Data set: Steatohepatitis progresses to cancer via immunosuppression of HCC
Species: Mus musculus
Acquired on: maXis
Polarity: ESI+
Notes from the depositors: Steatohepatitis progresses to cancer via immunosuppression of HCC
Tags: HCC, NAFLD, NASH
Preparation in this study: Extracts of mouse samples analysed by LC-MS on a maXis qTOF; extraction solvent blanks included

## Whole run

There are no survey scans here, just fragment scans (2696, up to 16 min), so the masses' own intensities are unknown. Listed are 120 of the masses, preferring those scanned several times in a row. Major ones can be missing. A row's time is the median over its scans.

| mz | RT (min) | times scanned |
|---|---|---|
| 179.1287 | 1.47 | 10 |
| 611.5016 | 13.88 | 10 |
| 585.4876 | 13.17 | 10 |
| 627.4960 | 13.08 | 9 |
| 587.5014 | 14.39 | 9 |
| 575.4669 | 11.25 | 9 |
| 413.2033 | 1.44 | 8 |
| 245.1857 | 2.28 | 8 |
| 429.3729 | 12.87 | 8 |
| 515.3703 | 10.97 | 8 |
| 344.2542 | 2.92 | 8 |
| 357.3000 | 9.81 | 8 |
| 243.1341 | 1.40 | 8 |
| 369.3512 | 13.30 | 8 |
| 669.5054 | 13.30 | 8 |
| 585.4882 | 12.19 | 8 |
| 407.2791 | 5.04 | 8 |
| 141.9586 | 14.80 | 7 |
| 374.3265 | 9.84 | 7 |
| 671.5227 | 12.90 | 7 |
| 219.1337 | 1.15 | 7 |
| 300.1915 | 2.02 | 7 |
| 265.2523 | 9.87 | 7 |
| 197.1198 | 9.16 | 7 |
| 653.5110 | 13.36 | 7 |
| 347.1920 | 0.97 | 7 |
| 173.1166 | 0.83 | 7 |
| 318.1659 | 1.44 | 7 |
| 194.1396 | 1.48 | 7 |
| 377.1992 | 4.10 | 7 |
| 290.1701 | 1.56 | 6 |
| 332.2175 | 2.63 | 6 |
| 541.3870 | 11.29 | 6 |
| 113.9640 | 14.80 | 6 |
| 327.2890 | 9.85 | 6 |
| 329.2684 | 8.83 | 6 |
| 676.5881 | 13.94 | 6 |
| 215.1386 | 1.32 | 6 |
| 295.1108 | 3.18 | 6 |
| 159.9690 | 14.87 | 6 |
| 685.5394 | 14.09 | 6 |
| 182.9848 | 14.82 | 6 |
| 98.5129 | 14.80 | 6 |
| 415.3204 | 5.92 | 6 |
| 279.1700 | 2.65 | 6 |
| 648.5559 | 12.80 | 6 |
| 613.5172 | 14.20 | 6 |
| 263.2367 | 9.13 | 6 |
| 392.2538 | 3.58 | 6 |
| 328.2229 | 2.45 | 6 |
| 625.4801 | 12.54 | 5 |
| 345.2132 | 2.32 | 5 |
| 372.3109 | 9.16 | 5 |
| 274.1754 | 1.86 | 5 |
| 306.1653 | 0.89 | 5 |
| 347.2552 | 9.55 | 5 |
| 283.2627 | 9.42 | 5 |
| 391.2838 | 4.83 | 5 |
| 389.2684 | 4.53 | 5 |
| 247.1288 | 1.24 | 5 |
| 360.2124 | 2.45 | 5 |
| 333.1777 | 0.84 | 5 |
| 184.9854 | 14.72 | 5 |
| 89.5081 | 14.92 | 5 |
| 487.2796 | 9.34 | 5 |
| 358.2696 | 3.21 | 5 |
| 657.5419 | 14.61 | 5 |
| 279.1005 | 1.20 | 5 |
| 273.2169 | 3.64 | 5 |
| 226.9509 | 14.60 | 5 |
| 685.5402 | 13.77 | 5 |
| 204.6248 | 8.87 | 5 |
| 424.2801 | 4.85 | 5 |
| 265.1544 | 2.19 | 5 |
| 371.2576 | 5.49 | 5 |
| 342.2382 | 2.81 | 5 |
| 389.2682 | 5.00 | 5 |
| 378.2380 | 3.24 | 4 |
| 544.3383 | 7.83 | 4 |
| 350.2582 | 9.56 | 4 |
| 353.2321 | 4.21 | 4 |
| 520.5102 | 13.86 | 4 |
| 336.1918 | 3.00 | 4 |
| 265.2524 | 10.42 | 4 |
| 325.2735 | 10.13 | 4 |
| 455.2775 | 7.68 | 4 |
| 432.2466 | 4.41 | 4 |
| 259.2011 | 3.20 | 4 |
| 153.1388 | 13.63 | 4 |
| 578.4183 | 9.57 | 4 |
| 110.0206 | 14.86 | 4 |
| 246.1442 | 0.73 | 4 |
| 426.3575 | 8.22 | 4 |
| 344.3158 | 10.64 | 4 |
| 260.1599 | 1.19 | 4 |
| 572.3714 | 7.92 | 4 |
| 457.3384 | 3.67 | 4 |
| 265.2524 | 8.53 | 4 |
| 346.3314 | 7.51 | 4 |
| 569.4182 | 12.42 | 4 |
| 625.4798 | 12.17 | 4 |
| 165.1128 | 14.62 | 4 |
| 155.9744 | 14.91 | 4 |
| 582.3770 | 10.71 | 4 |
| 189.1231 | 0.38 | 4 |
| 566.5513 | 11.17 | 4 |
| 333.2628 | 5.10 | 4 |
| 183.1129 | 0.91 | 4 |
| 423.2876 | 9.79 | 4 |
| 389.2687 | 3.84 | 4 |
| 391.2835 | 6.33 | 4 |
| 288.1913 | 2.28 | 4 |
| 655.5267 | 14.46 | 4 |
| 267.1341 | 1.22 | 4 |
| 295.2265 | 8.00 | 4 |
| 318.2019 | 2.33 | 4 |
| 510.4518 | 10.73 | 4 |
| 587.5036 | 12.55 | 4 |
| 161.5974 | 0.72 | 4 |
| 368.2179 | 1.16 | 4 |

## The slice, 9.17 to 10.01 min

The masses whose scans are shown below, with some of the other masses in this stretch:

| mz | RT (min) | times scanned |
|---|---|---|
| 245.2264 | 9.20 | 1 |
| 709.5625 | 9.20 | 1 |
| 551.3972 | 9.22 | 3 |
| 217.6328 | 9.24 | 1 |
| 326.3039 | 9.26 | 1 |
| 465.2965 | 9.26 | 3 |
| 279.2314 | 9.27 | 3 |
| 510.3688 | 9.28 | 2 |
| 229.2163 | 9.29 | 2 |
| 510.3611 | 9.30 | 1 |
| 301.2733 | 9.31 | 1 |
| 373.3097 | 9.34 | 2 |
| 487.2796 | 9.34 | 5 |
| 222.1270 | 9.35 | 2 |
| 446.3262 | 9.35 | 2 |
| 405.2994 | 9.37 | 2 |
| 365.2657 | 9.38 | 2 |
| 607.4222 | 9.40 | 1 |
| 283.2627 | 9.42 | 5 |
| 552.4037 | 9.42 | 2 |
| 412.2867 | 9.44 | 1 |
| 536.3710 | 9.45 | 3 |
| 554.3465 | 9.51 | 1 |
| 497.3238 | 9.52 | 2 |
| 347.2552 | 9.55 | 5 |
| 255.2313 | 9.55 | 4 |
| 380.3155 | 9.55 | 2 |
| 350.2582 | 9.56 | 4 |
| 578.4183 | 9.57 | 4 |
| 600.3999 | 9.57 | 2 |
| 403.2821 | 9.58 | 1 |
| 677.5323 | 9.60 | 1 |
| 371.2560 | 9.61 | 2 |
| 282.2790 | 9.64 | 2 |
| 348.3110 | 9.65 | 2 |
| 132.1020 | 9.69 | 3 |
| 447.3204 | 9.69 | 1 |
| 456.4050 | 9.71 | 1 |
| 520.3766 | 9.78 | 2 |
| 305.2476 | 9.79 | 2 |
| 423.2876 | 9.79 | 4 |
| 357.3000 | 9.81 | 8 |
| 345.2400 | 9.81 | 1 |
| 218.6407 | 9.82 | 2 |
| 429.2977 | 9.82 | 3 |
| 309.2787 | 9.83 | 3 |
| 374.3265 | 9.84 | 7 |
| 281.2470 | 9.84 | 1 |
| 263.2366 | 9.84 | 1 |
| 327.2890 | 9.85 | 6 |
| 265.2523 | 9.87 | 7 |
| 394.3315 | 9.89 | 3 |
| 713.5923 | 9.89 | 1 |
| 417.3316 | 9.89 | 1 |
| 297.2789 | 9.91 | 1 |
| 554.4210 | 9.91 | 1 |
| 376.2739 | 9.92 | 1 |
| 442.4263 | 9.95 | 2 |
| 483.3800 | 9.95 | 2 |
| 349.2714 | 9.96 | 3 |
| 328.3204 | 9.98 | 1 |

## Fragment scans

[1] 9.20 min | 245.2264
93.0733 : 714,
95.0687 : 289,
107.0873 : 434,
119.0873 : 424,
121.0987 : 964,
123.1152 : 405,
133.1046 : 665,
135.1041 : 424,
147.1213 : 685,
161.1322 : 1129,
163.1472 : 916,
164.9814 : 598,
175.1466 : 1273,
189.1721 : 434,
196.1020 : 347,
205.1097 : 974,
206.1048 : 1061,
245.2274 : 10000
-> Composition C18H29+; not identified further. A better scan would help confirm this.

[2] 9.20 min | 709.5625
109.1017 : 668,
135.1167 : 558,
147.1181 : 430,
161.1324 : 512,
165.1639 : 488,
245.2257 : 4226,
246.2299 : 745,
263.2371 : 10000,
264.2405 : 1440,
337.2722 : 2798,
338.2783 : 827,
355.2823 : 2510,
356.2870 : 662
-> A weak lead: MG 18:2, C21H38O4, [2M+H]+. Another ion of the same compound would help confirm this. Estimated probability 0.67.
Fragment ions:
- 263.2371 C18H31O+
- 245.2257 C18H29+
- 165.1639 C12H21+
- 161.1324 C12H17+
- 135.1167 C10H15+
- 109.1017 C8H13+

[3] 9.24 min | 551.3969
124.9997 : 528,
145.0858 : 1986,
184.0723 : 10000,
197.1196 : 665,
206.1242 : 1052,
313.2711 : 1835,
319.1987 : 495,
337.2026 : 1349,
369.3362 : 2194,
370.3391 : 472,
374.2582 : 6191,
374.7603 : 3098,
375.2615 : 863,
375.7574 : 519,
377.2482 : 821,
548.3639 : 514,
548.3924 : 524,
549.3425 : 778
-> Ion formula probably C31H56N2O4P+. Another ion of the same compound would help confirm this.

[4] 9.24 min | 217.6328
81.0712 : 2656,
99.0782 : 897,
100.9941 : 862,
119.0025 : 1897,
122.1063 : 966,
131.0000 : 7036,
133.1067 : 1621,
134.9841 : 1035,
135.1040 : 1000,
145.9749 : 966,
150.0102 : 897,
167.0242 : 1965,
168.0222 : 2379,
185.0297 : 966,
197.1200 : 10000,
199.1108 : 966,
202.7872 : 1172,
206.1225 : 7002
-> Formula: undetermined. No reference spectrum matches.

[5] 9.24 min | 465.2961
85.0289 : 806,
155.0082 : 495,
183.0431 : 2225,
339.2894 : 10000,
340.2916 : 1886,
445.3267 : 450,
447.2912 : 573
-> Ion formula probably C23H46O7P+. A better scan would help confirm this. Estimated probability 0.77.
Possible structures for C23H45O7P [M+H]+ (probability):
- CCCCCCCCC=CCCCCCCCC(=O)OCC(O)COP(=O)(O)OCC: 28%
- CCCCCCCCC=CCCCCCCCC(=O)OCC(O)COP(=O)(OC)OC: 16%
- none of these: 56%
Fragment ions:
- 339.2894 C21H39O3+
- 85.0289 C4H5O2+

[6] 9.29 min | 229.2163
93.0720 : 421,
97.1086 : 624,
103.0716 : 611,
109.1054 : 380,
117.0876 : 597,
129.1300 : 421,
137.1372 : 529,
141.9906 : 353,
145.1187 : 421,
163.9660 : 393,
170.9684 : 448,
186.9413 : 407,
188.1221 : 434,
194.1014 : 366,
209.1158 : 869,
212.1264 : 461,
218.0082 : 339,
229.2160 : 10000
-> Composition C14H29O2+; not identified further. A better scan would help confirm this.

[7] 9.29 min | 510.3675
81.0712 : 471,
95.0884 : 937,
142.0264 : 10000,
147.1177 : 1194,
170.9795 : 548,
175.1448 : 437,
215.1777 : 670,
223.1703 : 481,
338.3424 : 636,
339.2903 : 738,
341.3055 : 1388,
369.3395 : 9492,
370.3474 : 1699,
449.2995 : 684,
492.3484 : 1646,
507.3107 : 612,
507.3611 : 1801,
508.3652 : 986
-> Ion formula probably C29H53NO4P+. A better scan would help confirm this. Estimated probability 0.81.
Fragment ions:
- 370.3474 C26H44N+
- 369.3395 C26H43N+•
- 338.3424 C22H44NO+
- 147.1177 C11H15+
- 142.0264 C2H9NO4P+

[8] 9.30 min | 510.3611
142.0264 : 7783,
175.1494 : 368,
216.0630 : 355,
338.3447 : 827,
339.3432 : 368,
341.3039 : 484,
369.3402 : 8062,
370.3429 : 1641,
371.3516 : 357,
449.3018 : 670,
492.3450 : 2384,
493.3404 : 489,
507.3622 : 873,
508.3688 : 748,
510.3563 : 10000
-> Tentative formulas, best first: C29H52NO4S+, score 0.20. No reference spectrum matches.

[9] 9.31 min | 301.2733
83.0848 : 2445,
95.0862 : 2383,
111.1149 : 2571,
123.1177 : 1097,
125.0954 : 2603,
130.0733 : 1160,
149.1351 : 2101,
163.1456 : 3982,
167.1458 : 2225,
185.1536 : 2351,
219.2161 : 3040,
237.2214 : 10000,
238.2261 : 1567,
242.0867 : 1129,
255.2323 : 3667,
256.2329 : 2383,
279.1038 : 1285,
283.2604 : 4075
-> Composition C18H37O3+; not identified further.

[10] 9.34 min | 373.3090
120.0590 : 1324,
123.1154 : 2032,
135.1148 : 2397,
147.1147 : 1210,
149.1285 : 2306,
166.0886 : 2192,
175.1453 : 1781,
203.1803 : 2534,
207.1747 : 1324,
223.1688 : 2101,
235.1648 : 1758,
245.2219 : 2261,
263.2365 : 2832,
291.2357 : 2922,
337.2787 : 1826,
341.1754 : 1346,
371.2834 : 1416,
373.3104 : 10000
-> Ion formula probably C25H41O2+. Some main peaks are unassigned, so the spectrum may be mixed.

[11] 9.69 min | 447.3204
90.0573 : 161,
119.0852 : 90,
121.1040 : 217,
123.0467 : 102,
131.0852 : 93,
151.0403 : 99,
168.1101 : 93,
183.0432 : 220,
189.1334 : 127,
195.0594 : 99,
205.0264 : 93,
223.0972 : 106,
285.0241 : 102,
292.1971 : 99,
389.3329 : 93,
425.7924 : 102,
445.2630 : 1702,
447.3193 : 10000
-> Fragments with one fitting formula: 131.0852 C10H11+, 119.0852 C9H11+. Formula: undetermined. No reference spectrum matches.

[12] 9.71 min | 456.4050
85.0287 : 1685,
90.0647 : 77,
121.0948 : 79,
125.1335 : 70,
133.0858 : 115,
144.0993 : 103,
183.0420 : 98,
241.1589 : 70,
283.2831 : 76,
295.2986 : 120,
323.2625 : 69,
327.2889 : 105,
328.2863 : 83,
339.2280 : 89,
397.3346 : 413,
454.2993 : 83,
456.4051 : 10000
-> Ion formula probably C27H54NO4+. Estimated probability 0.86.
Fragment ions:
- 456.4051 C27H54NO4+ precursor
- 328.2863 C19H38NO3+
- 327.2889 C20H39O3+
- 295.2986 C20H39O+
- 125.1335 C9H17+
- 85.0287 C4H5O2+

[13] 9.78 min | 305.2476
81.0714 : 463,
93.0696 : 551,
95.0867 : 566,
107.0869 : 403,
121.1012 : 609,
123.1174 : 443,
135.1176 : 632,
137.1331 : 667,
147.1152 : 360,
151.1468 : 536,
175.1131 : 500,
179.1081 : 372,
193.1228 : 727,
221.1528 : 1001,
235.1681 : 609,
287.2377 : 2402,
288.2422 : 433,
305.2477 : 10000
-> C20H33O2+; most likely C20H32O2 as [M+H]+. No structure assigned.

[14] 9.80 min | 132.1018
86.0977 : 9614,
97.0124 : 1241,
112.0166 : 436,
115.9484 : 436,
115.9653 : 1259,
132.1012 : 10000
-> Composition C6H14NO2+; not identified further. A better scan would help confirm this.

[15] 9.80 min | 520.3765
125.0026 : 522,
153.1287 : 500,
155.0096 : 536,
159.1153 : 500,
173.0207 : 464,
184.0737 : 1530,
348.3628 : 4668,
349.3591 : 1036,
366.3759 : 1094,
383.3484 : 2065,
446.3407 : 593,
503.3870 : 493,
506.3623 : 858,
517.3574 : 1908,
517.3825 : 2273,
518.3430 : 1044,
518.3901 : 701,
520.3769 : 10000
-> Ion formula probably C27H55NO6P+. A better scan would help confirm this.

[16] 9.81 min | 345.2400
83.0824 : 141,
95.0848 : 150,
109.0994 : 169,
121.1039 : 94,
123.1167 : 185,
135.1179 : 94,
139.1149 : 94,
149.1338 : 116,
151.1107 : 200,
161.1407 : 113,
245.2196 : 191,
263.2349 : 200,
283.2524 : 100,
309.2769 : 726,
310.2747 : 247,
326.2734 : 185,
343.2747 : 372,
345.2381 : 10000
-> Fragments with one fitting formula: 123.1167 C9H15+. Formula: undetermined. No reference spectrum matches.

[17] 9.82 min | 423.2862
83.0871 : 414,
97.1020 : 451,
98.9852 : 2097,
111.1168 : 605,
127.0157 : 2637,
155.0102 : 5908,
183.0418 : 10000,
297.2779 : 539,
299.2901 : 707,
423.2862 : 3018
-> Ion formula probably C21H44O6P+. A better scan would help confirm this. Estimated probability 0.71.
Possible structures for C21H43O6P [M+H]+ (probability):
- CCCCCCCCCCCCCCCC1OCC(COP(=O)(OC)OC)O1: 13%
- 2,3-dihydroxypropyl [(Z)-octadec-9-enyl] hydrogen phosphate, CCCCCCCCC=CCCCCCCCCOP(=O)(O)OCC(O)CO: 3%
- none of these: 84%
Fragment ions:
- 423.2862 C21H44O6P+ precursor
- 297.2779 C19H37O2+
- 183.0418 C5H12O5P+
- 155.0102 C3H8O5P+
- 127.0157 C2H8O4P+
- 111.1168 C8H15+
- 98.9852 H4O4P+
- 97.1020 C7H13+

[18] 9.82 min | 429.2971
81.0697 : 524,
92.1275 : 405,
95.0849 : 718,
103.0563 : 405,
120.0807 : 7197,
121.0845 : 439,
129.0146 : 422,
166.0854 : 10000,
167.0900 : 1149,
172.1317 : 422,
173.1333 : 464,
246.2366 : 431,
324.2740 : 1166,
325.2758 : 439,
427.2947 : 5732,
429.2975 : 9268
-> Fragments with one fitting formula: 120.0807 C8H10N+, 95.0849 C7H11+, 81.0697 C6H9+. Formula: undetermined. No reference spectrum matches.

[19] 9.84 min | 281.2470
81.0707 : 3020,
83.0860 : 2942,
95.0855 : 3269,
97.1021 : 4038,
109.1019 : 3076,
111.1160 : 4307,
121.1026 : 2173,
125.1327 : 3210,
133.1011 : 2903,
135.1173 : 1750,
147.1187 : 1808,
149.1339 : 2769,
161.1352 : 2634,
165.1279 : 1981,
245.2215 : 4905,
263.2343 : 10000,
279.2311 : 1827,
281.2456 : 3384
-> Composition C18H33O2+; not identified further. A better scan would help confirm this.

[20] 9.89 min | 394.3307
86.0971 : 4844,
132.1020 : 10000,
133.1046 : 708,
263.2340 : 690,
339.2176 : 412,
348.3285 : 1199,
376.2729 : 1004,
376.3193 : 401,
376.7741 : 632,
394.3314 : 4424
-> A weak lead: FA 18:2 amide of leucine, C24H43NO3, [M+H]+. A better scan would help confirm this. Estimated probability 0.69.
Fragment ions:
- 394.3314 C24H44NO3+ precursor
- 132.1020 C6H14NO2+
- 86.0971 C5H12N+

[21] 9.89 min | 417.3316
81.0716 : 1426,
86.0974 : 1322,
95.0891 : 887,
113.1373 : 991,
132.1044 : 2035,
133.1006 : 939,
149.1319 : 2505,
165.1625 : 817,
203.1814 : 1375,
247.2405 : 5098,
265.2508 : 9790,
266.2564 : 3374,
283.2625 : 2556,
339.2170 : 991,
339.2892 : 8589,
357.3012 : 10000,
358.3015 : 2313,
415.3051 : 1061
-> Fragments with one fitting formula: 149.1319 C11H17+. Formula: undetermined. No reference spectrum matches.

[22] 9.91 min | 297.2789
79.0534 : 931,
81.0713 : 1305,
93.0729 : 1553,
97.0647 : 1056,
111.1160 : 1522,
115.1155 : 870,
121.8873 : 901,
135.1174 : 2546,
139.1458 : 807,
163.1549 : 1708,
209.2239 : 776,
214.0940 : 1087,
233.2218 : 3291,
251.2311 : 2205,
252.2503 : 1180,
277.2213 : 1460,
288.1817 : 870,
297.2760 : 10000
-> Fragments with one fitting formula: 97.0647 C6H9O+. Formula: undetermined. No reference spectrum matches.

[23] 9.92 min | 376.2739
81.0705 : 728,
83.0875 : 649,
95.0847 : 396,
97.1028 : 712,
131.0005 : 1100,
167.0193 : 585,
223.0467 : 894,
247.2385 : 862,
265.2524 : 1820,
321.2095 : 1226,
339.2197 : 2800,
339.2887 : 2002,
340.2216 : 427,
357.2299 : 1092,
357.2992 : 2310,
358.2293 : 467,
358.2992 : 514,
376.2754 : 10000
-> Fragments with one fitting formula: 81.0705 C6H9+. Formula: undetermined. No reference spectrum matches.

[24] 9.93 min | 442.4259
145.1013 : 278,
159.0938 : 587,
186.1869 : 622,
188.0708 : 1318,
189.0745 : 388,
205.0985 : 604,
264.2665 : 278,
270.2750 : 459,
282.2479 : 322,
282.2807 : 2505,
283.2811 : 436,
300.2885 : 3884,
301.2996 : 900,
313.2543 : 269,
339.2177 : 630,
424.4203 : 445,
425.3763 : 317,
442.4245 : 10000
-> Ion formula probably C27H56NO3+. A better scan would help confirm this.

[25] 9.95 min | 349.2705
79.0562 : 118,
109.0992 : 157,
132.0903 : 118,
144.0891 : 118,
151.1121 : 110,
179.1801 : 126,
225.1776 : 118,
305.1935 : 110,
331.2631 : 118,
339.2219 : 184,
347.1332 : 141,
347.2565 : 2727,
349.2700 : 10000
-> Composition C20H38NaO3+; not identified further. Another ion of the same compound would help confirm this.

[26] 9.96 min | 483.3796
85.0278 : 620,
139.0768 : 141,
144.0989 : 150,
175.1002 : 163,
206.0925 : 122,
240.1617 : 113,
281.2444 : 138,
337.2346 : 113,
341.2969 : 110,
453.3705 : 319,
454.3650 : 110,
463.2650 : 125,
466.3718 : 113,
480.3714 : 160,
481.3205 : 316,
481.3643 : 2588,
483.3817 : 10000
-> Ion formula probably C30H52NaO3+. A better scan would help confirm this.

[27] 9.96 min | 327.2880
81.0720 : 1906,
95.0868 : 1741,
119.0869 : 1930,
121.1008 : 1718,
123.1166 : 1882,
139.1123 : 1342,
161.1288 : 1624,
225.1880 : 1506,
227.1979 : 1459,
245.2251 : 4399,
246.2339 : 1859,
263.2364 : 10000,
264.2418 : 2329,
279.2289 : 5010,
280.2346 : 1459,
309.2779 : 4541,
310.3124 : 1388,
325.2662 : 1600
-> Ion formula probably C20H39O3+.

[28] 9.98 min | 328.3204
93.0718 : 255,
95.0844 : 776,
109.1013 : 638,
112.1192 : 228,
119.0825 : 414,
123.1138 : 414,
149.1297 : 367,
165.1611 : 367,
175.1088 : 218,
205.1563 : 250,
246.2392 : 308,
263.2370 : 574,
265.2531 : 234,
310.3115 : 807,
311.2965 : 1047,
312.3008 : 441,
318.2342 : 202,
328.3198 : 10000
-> Composition C20H42NO2+; not identified further.

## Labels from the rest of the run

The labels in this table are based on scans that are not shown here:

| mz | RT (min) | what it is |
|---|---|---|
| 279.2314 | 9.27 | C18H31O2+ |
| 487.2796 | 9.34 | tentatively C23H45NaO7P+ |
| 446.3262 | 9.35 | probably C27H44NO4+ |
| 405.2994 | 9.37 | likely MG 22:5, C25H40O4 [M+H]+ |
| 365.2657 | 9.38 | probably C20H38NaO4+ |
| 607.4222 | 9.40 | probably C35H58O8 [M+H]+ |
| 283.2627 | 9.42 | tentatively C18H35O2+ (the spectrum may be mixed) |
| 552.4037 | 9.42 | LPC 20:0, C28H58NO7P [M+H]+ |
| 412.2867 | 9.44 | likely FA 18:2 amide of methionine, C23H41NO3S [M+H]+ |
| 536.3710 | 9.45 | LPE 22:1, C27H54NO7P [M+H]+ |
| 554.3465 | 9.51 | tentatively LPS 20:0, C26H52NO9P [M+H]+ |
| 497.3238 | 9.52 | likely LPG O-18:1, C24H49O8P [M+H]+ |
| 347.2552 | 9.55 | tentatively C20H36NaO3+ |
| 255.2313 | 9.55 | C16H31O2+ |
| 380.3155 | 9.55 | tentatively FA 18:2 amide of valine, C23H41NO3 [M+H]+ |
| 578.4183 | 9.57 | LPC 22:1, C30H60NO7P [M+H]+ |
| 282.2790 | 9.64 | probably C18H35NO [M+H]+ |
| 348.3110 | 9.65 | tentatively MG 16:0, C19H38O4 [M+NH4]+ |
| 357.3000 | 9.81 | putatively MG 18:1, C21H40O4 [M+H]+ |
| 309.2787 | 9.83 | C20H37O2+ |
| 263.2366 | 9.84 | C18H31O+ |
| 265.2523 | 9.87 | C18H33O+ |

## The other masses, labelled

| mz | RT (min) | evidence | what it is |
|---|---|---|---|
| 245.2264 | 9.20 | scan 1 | probably C18H29+ |
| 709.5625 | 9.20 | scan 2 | tentatively MG 18:2, C21H38O4 [2M+H]+ |
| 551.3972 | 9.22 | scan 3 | tentatively C31H56N2O4P+ |
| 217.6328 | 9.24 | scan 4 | unknown |
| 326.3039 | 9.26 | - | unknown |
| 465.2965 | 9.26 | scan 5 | tentatively C23H46O7P+ |
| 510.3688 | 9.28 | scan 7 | tentatively C29H53NO4P+ |
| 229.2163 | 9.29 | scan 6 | probably C14H29O2+ |
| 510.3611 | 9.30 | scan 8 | unknown |
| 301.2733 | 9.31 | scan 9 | probably C18H37O3+ |
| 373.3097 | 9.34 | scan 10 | tentatively C25H41O2+ (the spectrum may be mixed) |
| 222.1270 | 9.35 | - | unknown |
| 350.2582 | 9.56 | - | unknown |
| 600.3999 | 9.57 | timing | probably [M+Na]+ of the molecule that gives 578.4183 (LPC 22:1) |
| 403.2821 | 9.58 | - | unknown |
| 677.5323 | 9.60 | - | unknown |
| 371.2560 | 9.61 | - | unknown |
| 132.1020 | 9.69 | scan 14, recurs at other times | probably C6H14NO2+ (perhaps background, or a peak's tail) |
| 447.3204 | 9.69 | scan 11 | unknown |
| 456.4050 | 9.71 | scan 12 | tentatively C27H54NO4+ |
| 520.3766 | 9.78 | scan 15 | tentatively C27H55NO6P+ |
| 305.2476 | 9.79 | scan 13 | probably C20H32O2 [M+H]+ |
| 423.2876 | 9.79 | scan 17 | tentatively C21H44O6P+ |
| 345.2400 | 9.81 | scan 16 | unknown |
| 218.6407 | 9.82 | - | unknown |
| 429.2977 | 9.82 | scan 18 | unknown |
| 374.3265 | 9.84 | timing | probably [M+NH4]+ of the molecule that gives 357.3000 (putatively MG 18:1) |
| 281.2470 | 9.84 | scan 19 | probably C18H33O2+ |
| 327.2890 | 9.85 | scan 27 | tentatively C20H39O3+ |
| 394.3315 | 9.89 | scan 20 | tentatively FA 18:2 amide of leucine, C24H43NO3 [M+H]+ |
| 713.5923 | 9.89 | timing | probably [2M+H]+ of the molecule that gives 357.3000 (putatively MG 18:1) |
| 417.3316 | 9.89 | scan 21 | unknown |
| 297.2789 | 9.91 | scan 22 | unknown |
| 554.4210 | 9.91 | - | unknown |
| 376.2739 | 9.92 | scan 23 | unknown |
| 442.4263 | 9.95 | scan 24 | tentatively C27H56NO3+ |
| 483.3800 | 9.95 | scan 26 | tentatively C30H52NaO3+ |
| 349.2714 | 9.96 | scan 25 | probably C20H38NaO3+ |
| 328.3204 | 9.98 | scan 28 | probably C20H42NO2+ |

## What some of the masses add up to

- At 9.57 min, 2 masses probably come from one molecule, LPC 22:1 (C30H60NO7P): 578.4183 [M+H]+ and 600.3999 [M+Na]+.
- At 9.81 min, 3 masses probably come from one molecule, putatively MG 18:1 (C21H40O4): 357.3000 [M+H]+, 374.3265 [M+NH4]+ and 713.5923 [2M+H]+.